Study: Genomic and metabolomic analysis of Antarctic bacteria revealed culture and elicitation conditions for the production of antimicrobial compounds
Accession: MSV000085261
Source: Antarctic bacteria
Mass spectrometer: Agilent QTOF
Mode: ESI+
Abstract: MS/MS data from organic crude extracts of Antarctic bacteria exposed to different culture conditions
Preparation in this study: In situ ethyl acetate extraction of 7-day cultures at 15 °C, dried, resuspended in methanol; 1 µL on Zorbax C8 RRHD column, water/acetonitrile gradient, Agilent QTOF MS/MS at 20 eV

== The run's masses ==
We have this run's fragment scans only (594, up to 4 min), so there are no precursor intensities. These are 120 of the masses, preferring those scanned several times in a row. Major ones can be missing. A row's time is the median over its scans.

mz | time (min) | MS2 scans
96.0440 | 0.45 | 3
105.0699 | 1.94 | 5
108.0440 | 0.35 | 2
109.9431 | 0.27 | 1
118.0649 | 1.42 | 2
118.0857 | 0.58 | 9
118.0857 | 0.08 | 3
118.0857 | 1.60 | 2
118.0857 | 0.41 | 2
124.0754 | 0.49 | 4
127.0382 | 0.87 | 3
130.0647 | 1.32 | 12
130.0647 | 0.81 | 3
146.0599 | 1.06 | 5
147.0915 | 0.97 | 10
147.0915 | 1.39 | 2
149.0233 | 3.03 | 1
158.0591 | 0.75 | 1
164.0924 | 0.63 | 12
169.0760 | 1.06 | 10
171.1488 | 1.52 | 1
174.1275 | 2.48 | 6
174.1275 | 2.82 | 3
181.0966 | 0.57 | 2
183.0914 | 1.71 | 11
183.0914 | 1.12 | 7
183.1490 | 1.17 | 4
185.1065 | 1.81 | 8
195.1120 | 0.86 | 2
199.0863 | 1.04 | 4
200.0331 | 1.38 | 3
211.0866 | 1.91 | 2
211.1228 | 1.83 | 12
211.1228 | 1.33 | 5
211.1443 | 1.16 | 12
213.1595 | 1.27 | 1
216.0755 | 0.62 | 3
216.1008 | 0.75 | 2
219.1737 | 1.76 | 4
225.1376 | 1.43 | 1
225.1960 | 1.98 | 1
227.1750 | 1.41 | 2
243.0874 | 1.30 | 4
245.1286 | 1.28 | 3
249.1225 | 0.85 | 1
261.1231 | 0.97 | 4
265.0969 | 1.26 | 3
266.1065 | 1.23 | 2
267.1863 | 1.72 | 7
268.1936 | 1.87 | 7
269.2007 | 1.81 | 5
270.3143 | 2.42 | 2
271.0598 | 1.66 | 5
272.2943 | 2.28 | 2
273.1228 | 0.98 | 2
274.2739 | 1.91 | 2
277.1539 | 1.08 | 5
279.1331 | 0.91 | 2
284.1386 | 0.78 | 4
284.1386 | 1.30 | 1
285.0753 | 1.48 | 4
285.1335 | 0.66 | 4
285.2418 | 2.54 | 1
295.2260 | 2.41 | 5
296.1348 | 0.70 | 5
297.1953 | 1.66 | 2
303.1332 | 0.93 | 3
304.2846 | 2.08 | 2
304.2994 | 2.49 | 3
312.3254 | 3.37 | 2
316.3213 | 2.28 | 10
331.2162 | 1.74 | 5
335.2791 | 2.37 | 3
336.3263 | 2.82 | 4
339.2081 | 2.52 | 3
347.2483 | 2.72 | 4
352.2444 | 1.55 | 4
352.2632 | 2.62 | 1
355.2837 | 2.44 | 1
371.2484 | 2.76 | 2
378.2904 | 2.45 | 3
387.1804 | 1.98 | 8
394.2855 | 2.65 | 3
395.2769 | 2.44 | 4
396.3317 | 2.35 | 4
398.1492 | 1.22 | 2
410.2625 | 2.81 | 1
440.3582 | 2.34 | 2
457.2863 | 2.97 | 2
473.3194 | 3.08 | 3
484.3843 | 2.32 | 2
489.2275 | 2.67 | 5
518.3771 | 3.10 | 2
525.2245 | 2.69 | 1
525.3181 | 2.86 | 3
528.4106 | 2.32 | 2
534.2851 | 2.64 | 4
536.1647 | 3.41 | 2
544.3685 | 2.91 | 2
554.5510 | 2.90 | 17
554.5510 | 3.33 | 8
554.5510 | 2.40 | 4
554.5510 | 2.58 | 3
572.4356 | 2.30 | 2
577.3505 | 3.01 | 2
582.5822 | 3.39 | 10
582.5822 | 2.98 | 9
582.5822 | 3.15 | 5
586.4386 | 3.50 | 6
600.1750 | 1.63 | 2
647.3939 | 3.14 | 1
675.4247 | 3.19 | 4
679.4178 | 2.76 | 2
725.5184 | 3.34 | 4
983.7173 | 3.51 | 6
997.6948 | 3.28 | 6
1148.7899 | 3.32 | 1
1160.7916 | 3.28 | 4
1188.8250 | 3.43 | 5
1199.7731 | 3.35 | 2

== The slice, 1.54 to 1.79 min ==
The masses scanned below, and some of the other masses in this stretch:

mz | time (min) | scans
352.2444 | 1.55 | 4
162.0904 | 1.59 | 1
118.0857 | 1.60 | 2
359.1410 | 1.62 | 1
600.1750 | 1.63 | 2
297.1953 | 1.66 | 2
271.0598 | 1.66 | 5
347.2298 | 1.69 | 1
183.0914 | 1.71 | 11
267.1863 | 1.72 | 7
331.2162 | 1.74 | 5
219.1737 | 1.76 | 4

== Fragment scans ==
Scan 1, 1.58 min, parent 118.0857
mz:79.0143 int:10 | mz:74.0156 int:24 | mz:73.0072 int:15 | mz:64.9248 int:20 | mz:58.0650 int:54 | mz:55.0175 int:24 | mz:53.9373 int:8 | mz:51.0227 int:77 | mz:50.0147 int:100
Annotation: Best ion formula, uncertain: C5H12NO2+.
Fragment ions: 58.0650 = C3H8N+ (C2H4O2 lost); 55.0175 = C3H3O+; 51.0227 = C4H3+

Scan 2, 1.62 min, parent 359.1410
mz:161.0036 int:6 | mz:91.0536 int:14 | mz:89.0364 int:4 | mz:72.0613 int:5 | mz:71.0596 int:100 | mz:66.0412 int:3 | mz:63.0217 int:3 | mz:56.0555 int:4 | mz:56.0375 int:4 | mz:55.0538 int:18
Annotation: Best ion formula, uncertain: C19H23N2O3S+.
Fragment ions: 161.0036 = C9H5OS+ (C10H18N2O2 lost); 91.0536 = C7H7+; 71.0596 = C3H7N2+; 55.0538 = C4H7+

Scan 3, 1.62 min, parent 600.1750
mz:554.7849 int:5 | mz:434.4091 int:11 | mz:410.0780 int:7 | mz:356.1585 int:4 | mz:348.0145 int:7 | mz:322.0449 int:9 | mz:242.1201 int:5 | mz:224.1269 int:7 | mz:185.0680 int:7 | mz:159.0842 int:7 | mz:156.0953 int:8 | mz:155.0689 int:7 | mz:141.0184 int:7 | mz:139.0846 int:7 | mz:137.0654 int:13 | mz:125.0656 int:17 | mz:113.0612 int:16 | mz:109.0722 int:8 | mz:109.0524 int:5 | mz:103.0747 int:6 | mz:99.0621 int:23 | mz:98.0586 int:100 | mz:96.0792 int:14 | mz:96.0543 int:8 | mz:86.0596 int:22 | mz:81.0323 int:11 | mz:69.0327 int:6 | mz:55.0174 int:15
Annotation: By mass alone: 86.0596 C4H8NO+, 55.0174 C3H3O+.

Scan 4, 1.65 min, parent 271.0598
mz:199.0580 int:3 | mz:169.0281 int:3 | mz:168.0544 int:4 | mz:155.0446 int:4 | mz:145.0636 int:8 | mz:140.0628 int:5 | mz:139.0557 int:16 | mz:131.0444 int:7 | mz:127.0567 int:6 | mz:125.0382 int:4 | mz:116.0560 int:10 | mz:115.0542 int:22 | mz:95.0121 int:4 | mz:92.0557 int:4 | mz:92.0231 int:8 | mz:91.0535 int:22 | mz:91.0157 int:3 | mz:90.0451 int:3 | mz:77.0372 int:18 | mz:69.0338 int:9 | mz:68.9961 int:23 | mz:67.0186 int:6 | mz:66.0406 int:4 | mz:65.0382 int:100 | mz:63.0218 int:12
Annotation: Ion formula C15H11O5+; adduct and structure open.
Fragment ions: 115.0542 = C9H7+ (C6H4O5 lost); 95.0121 = C5H3O2+ (C10H8O3 lost); 91.0535 = C7H7+ (C8H4O5 lost); 77.0372 = C6H5+ (C9H6O5 lost); 69.0338 = C4H5O+; 68.9961 = C3HO2+; 67.0186 = C4H3O+; 65.0382 = C5H5+; 63.0218 = C5H3+

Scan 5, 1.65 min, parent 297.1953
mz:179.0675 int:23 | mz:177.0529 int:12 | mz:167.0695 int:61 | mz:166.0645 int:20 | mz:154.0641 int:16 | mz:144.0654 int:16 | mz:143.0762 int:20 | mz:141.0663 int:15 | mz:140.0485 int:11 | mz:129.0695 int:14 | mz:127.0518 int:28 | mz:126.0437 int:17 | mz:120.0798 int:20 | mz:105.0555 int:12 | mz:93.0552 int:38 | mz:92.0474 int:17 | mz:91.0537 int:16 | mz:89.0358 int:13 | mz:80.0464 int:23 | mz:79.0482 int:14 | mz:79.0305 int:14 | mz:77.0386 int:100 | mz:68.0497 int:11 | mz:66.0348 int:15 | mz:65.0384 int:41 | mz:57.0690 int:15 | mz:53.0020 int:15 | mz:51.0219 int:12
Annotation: C19H25N2O+; most likely C19H24N2O as [M+H]+. No structure assigned. This scan alone may not settle the call.
Fragment ions: 166.0645 = C12H8N+ (C7H17NO lost); 154.0641 = C11H8N+ (C8H17NO lost); 140.0485 = C10H6N+ (C9H19NO lost); 129.0695 = C10H9+ (C9H16N2O lost); 120.0798 = C8H10N+ (C11H15NO lost); 91.0537 = C7H7+; 77.0386 = C6H5+; 68.0497 = C4H6N+; 66.0348 = C4H4N+; 65.0384 = C5H5+; 57.0690 = C4H9+; 53.0020 = C3HO+; 51.0219 = C4H3+

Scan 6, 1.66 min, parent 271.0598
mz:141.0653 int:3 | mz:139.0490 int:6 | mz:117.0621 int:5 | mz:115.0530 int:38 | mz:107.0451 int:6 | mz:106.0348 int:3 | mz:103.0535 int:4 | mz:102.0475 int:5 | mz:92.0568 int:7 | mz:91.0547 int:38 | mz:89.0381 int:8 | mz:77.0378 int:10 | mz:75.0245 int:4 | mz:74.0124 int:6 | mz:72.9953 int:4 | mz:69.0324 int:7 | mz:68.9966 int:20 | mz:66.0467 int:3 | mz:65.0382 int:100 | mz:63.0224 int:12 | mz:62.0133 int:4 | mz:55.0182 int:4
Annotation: Ion formula C15H11O5+; adduct and structure open.
Fragment ions: 115.0530 = C9H7+ (C6H4O5 lost); 91.0547 = C7H7+ (C8H4O5 lost); 89.0381 = C7H5+ (C8H6O5 lost); 77.0378 = C6H5+ (C9H6O5 lost); 69.0324 = C4H5O+; 68.9966 = C3HO2+; 65.0382 = C5H5+; 63.0224 = C5H3+

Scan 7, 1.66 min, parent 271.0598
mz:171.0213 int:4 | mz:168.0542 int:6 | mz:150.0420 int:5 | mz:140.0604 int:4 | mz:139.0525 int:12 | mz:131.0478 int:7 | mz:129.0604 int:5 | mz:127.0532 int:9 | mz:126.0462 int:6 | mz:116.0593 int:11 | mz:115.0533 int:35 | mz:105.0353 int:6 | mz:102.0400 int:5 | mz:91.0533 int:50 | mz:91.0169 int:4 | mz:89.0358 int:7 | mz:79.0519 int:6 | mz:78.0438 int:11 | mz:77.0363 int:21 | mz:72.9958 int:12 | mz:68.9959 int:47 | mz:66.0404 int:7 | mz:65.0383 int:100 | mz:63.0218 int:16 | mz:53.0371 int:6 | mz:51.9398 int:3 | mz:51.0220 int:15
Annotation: Ion formula C15H11O5+; adduct and structure open.
Fragment ions: 139.0525 = C11H7+ (C4H4O5 lost); 131.0478 = C9H7O+ (C6H4O4 lost); 127.0532 = C10H7+ (C5H4O5 lost); 115.0533 = C9H7+ (C6H4O5 lost); 91.0533 = C7H7+ (C8H4O5 lost); 68.9959 = C3HO2+; 65.0383 = C5H5+; 63.0218 = C5H3+; 53.0371 = C4H5+; 51.0220 = C4H3+

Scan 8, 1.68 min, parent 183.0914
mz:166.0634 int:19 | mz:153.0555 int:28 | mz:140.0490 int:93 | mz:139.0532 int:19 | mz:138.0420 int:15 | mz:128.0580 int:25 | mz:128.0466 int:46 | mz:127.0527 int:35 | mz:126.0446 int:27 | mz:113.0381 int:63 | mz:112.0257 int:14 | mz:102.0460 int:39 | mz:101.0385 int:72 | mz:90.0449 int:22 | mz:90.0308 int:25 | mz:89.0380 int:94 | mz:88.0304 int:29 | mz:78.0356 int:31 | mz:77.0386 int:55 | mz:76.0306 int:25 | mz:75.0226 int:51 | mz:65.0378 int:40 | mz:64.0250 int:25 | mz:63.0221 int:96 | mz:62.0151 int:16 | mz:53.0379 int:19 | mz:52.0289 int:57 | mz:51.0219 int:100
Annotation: C12H11N2+; most likely C12H10N2 as [M+H]+. No structure assigned.
Fragment ions: 166.0634 = C12H8N+ (NH3 lost); 140.0490 = C10H6N+ (C2H5N lost); 139.0532 = C11H7+ (CH4N2 lost); 127.0527 = C10H7+ (C2H4N2 lost); 113.0381 = C9H5+ (C3H6N2 lost); 101.0385 = C8H5+ (C4H6N2 lost); 89.0380 = C7H5+ (C5H6N2 lost); 77.0386 = C6H5+ (C6H6N2 lost); 65.0378 = C5H5+ (C7H6N2 lost); 63.0221 = C5H3+ (C7H8N2 lost); 53.0379 = C4H5+ (C8H6N2 lost); 51.0219 = C4H3+ (C8H8N2 lost)
Ranked candidates for C12H10N2 [M+H]+: 5,10-dihydrophenazine, c1ccc2c(c1)Nc1ccccc1N2 (0.07); 9H-carbazol-3-amine, Nc1ccc2[nH]c3ccccc3c2c1 (0.05); other (0.88)

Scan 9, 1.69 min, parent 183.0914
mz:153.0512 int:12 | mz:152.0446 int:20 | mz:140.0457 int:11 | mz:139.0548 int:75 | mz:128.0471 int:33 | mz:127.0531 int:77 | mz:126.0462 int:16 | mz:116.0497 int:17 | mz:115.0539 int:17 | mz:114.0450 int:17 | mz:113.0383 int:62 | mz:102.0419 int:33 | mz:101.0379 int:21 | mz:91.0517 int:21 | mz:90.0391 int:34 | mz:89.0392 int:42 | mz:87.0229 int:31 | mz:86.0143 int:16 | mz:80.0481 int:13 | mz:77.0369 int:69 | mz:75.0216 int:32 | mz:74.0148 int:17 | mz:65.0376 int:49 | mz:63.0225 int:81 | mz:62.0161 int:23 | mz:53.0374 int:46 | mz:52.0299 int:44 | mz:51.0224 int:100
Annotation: C12H11N2+; most likely C12H10N2 as [M+H]+. No structure assigned.
Fragment ions: 139.0548 = C11H7+ (CH4N2 lost); 127.0531 = C10H7+ (C2H4N2 lost); 116.0497 = C8H6N+ (C4H5N lost); 115.0539 = C9H7+ (C3H4N2 lost); 113.0383 = C9H5+ (C3H6N2 lost); 101.0379 = C8H5+ (C4H6N2 lost); 89.0392 = C7H5+ (C5H6N2 lost); 80.0481 = C5H6N+ (C7H5N lost); 77.0369 = C6H5+ (C6H6N2 lost); 65.0376 = C5H5+ (C7H6N2 lost); 63.0225 = C5H3+ (C7H8N2 lost); 53.0374 = C4H5+ (C8H6N2 lost); 51.0224 = C4H3+ (C8H8N2 lost)
Ranked candidates for C12H10N2 [M+H]+: 5,10-dihydrophenazine, c1ccc2c(c1)Nc1ccccc1N2 (0.07); 9H-carbazol-3-amine, Nc1ccc2[nH]c3ccccc3c2c1 (0.05); other (0.88)

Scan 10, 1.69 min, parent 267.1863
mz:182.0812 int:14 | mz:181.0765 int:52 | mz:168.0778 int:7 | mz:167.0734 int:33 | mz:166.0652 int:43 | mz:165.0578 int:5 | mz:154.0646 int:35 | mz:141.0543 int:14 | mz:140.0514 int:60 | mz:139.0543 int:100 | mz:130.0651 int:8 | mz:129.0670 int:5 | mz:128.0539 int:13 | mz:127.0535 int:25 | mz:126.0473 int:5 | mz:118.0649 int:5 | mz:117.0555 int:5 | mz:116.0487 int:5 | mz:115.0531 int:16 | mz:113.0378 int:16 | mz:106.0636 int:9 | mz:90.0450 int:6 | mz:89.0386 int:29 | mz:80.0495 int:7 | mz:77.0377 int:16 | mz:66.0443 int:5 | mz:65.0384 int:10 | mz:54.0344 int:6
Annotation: Probably not a sample metabolite as such: calcium adduct ion, CaC14H29NO+.

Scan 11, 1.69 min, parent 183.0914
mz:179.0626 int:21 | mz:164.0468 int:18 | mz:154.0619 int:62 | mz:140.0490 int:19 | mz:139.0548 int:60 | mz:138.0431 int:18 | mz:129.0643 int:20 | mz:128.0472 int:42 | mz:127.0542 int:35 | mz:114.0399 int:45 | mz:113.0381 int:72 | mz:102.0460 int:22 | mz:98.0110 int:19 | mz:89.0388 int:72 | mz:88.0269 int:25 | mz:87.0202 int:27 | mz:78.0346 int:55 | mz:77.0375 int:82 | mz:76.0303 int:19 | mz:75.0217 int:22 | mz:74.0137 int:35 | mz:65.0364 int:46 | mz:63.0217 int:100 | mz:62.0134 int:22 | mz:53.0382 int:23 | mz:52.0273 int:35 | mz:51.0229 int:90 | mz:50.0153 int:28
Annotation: C12H11N2+; most likely C12H10N2 as [M+H]+. No structure assigned.
Fragment ions: 140.0490 = C10H6N+ (C2H5N lost); 139.0548 = C11H7+ (CH4N2 lost); 127.0542 = C10H7+ (C2H4N2 lost); 113.0381 = C9H5+ (C3H6N2 lost); 89.0388 = C7H5+ (C5H6N2 lost); 78.0346 = C5H4N+ (C7H7N lost); 77.0375 = C6H5+ (C6H6N2 lost); 63.0217 = C5H3+ (C7H8N2 lost); 53.0382 = C4H5+ (C8H6N2 lost); 51.0229 = C4H3+ (C8H8N2 lost)
Ranked candidates for C12H10N2 [M+H]+: 5,10-dihydrophenazine, c1ccc2c(c1)Nc1ccccc1N2 (0.07); 9H-carbazol-3-amine, Nc1ccc2[nH]c3ccccc3c2c1 (0.05); other (0.88)

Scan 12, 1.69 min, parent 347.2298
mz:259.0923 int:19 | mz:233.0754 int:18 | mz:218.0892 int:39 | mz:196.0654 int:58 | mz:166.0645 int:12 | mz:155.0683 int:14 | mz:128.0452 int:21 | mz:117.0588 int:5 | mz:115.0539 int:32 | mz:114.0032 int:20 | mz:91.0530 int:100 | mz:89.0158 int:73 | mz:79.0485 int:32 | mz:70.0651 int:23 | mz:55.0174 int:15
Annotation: By mass alone: 70.0651 C4H8N+, 55.0174 C3H3O+. Commonly read as 70.0651 (proline immonium), though other structures fit.

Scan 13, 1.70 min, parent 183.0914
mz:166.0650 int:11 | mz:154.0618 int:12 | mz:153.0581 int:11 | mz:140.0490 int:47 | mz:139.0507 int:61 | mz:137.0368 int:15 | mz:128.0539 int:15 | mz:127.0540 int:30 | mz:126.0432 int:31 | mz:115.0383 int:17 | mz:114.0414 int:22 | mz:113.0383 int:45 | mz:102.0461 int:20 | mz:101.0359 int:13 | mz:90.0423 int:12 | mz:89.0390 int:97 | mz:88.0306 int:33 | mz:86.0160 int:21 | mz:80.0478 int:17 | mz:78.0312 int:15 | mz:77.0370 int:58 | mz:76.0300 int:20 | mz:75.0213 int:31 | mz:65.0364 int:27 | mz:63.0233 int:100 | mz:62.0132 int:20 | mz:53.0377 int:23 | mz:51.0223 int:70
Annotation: Ion formula C12H11N2+; adduct and structure open.
Fragment ions: 166.0650 = C12H8N+ (NH3 lost); 140.0490 = C10H6N+ (C2H5N lost); 127.0540 = C10H7+ (C2H4N2 lost); 113.0383 = C9H5+ (C3H6N2 lost); 89.0390 = C7H5+ (C5H6N2 lost); 80.0478 = C5H6N+ (C7H5N lost); 77.0370 = C6H5+ (C6H6N2 lost); 63.0233 = C5H3+ (C7H8N2 lost); 53.0377 = C4H5+ (C8H6N2 lost); 51.0223 = C4H3+ (C8H8N2 lost)

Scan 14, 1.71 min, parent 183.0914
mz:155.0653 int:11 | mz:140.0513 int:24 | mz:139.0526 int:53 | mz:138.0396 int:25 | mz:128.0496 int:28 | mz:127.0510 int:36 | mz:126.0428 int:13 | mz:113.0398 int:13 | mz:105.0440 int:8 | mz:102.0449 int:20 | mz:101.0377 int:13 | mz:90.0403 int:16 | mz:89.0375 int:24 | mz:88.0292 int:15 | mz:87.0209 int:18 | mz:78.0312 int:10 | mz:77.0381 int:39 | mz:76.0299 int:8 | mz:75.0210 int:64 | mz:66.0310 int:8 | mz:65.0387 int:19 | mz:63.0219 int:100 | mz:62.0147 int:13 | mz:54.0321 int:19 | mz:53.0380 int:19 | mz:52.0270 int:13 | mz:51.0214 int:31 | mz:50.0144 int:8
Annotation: C12H11N2+; most likely C12H10N2 as [M+H]+. No structure assigned.
Fragment ions: 139.0526 = C11H7+ (CH4N2 lost); 128.0496 = C9H6N+ (C3H5N lost); 113.0398 = C9H5+ (C3H6N2 lost); 105.0440 = C6H5N2+ (C6H6 lost); 101.0377 = C8H5+ (C4H6N2 lost); 89.0375 = C7H5+ (C5H6N2 lost); 77.0381 = C6H5+ (C6H6N2 lost); 65.0387 = C5H5+ (C7H6N2 lost); 63.0219 = C5H3+ (C7H8N2 lost); 54.0321 = C3H4N+ (C9H7N lost); 53.0380 = C4H5+ (C8H6N2 lost); 51.0214 = C4H3+ (C8H8N2 lost)
Ranked candidates for C12H10N2 [M+H]+: 5,10-dihydrophenazine, c1ccc2c(c1)Nc1ccccc1N2 (0.07); 9H-carbazol-3-amine, Nc1ccc2[nH]c3ccccc3c2c1 (0.05); other (0.88)

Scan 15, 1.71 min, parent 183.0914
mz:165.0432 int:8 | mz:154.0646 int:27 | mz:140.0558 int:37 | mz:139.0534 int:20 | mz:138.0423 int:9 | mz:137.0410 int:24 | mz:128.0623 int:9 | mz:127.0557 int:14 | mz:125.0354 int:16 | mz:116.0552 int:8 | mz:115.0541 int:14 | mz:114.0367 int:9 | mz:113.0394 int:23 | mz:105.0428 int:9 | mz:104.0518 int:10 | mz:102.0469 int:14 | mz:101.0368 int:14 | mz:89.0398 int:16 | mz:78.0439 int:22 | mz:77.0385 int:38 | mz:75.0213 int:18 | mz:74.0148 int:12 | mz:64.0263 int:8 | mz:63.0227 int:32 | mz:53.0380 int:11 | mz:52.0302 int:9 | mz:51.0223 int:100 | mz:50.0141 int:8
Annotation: C12H11N2+; most likely C12H10N2 as [M+H]+. No structure assigned.
Fragment ions: 154.0646 = C11H8N+ (CH3N lost); 139.0534 = C11H7+ (CH4N2 lost); 115.0541 = C9H7+ (C3H4N2 lost); 113.0394 = C9H5+ (C3H6N2 lost); 105.0428 = C6H5N2+ (C6H6 lost); 101.0368 = C8H5+ (C4H6N2 lost); 89.0398 = C7H5+ (C5H6N2 lost); 77.0385 = C6H5+ (C6H6N2 lost); 63.0227 = C5H3+ (C7H8N2 lost); 53.0380 = C4H5+ (C8H6N2 lost); 51.0223 = C4H3+ (C8H8N2 lost)
Ranked candidates for C12H10N2 [M+H]+: 5,10-dihydrophenazine, c1ccc2c(c1)Nc1ccccc1N2 (0.07); 9H-carbazol-3-amine, Nc1ccc2[nH]c3ccccc3c2c1 (0.05); other (0.88)

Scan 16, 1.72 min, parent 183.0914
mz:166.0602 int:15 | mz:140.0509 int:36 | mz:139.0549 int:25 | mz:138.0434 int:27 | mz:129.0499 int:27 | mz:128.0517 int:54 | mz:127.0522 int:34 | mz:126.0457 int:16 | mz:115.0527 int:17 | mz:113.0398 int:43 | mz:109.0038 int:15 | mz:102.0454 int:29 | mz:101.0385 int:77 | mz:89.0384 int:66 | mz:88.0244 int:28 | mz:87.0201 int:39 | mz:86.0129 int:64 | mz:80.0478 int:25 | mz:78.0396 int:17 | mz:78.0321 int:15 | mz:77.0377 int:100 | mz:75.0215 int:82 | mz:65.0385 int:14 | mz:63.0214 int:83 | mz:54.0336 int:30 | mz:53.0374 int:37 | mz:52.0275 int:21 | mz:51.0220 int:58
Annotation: C12H11N2+; most likely C12H10N2 as [M+H]+. No structure assigned.
Fragment ions: 139.0549 = C11H7+ (CH4N2 lost); 127.0522 = C10H7+ (C2H4N2 lost); 115.0527 = C9H7+ (C3H4N2 lost); 113.0398 = C9H5+ (C3H6N2 lost); 101.0385 = C8H5+ (C4H6N2 lost); 89.0384 = C7H5+ (C5H6N2 lost); 80.0478 = C5H6N+ (C7H5N lost); 78.0321 = C5H4N+ (C7H7N lost); 77.0377 = C6H5+ (C6H6N2 lost); 65.0385 = C5H5+ (C7H6N2 lost); 63.0214 = C5H3+ (C7H8N2 lost); 54.0336 = C3H4N+ (C9H7N lost); 53.0374 = C4H5+ (C8H6N2 lost); 51.0220 = C4H3+ (C8H8N2 lost)
Ranked candidates for C12H10N2 [M+H]+: 5,10-dihydrophenazine, c1ccc2c(c1)Nc1ccccc1N2 (0.07); 9H-carbazol-3-amine, Nc1ccc2[nH]c3ccccc3c2c1 (0.05); other (0.88)

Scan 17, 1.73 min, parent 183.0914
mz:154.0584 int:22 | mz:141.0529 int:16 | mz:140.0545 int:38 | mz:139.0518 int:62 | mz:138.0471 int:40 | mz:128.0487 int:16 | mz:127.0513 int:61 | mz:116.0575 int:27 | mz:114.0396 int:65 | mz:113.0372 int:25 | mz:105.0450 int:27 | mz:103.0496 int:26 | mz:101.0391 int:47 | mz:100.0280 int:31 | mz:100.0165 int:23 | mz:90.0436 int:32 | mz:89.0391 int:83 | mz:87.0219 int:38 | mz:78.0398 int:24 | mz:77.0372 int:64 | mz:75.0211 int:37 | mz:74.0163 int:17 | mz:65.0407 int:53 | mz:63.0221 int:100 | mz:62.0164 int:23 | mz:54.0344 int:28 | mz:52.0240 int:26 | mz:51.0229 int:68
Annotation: C12H11N2+; most likely C12H10N2 as [M+H]+. No structure assigned.
Fragment ions: 128.0487 = C9H6N+ (C3H5N lost); 113.0372 = C9H5+ (C3H6N2 lost); 105.0450 = C6H5N2+ (C6H6 lost); 101.0391 = C8H5+ (C4H6N2 lost); 89.0391 = C7H5+ (C5H6N2 lost); 77.0372 = C6H5+ (C6H6N2 lost); 63.0221 = C5H3+ (C7H8N2 lost); 54.0344 = C3H4N+ (C9H7N lost); 51.0229 = C4H3+ (C8H8N2 lost)
Ranked candidates for C12H10N2 [M+H]+: 5,10-dihydrophenazine, c1ccc2c(c1)Nc1ccccc1N2 (0.11); other (0.89)

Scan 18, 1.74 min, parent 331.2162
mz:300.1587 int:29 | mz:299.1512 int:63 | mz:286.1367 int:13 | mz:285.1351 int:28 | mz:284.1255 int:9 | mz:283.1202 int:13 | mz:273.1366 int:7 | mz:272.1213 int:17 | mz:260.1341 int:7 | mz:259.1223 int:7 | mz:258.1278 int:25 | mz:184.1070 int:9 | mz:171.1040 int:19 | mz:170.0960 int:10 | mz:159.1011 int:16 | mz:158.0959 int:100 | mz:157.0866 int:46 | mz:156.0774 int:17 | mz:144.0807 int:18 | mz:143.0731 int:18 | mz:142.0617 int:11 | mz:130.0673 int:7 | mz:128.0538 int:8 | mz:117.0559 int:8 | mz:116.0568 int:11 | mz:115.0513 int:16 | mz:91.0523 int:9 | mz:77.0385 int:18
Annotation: Tentatively CN1C(=CC2=[N+](C)c3ccccc3C2(C)C)C(C)(C)c2ccccc21 (C23H27N2, [M]+).
Fragment ions: 273.1366 = C19H17N2+ (C4H10 lost); 259.1223 = C18H15N2+ (C5H12 lost); 258.1278 = C19H16N+ (C4H11N lost); 170.0960 = C12H12N+ (C11H15N lost); 158.0959 = C11H12N+ (C12H15N lost); 144.0807 = C10H10N+ (C13H17N lost); 77.0385 = C6H5+
Ranked candidates for C23H27N2 [M]+: CN1C(=CC2=[N+](C)c3ccccc3C2(C)C)C(C)(C)c2ccccc21 (0.59); other (0.41)

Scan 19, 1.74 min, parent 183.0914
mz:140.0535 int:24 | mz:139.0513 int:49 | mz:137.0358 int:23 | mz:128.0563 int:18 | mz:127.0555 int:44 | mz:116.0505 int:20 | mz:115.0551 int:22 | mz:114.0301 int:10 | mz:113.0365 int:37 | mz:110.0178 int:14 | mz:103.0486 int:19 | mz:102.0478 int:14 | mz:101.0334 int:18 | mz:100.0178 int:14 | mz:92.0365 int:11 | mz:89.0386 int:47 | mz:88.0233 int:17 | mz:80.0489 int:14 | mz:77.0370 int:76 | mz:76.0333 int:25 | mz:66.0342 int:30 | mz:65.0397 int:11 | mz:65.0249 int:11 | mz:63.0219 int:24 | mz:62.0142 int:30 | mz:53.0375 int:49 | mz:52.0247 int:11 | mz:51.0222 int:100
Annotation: C12H11N2+; most likely C12H10N2 as [M+H]+. No structure assigned.
Fragment ions: 116.0505 = C8H6N+ (C4H5N lost); 115.0551 = C9H7+ (C3H4N2 lost); 89.0386 = C7H5+ (C5H6N2 lost); 80.0489 = C5H6N+ (C7H5N lost); 77.0370 = C6H5+ (C6H6N2 lost); 66.0342 = C4H4N+ (C8H7N lost); 65.0397 = C5H5+ (C7H6N2 lost); 63.0219 = C5H3+ (C7H8N2 lost); 53.0375 = C4H5+ (C8H6N2 lost); 51.0222 = C4H3+ (C8H8N2 lost)
Ranked candidates for C12H10N2 [M+H]+: 5,10-dihydrophenazine, c1ccc2c(c1)Nc1ccccc1N2 (0.07); 9H-carbazol-3-amine, Nc1ccc2[nH]c3ccccc3c2c1 (0.05); other (0.88)

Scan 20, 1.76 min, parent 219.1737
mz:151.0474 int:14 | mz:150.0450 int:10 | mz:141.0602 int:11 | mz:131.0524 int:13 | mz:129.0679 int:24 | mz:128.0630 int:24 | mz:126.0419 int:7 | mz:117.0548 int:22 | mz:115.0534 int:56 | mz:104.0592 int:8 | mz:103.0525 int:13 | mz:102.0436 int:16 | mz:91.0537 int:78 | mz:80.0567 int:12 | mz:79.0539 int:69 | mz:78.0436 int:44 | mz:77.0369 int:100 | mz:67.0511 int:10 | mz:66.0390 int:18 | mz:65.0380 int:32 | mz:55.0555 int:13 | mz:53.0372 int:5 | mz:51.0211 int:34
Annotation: Ion formula C15H23O+; adduct and structure open.
Fragment ions: 115.0534 = C9H7+; 103.0525 = C8H7+ (C7H16O lost); 91.0537 = C7H7+ (C8H16O lost); 79.0539 = C6H7+ (C9H16O lost); 77.0369 = C6H5+ (C9H18O lost); 65.0380 = C5H5+ (C10H18O lost); 55.0555 = C4H7+ (C11H16O lost); 53.0372 = C4H5+ (C11H18O lost); 51.0211 = C4H3+ (C11H20O lost)

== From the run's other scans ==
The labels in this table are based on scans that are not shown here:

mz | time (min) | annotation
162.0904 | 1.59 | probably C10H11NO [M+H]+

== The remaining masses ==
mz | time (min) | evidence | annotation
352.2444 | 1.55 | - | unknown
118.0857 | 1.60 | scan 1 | tentatively C5H12NO2+
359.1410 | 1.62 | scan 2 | tentatively C19H23N2O3S+
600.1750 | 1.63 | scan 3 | unknown
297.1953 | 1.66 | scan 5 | probably C19H24N2O [M+H]+
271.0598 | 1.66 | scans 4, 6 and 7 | C15H11O5+
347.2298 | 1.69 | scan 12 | unknown
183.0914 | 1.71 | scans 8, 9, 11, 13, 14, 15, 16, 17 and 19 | probably C12H10N2 [M+H]+
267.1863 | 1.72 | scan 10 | probably a calcium adduct ion
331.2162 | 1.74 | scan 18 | tentatively CN1C(=CC2=[N+](C)c3ccccc3C2(C)C)C(C)(C)c2ccccc21, C23H27N2 [M]+, usually a lab contaminant
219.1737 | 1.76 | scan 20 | C15H23O+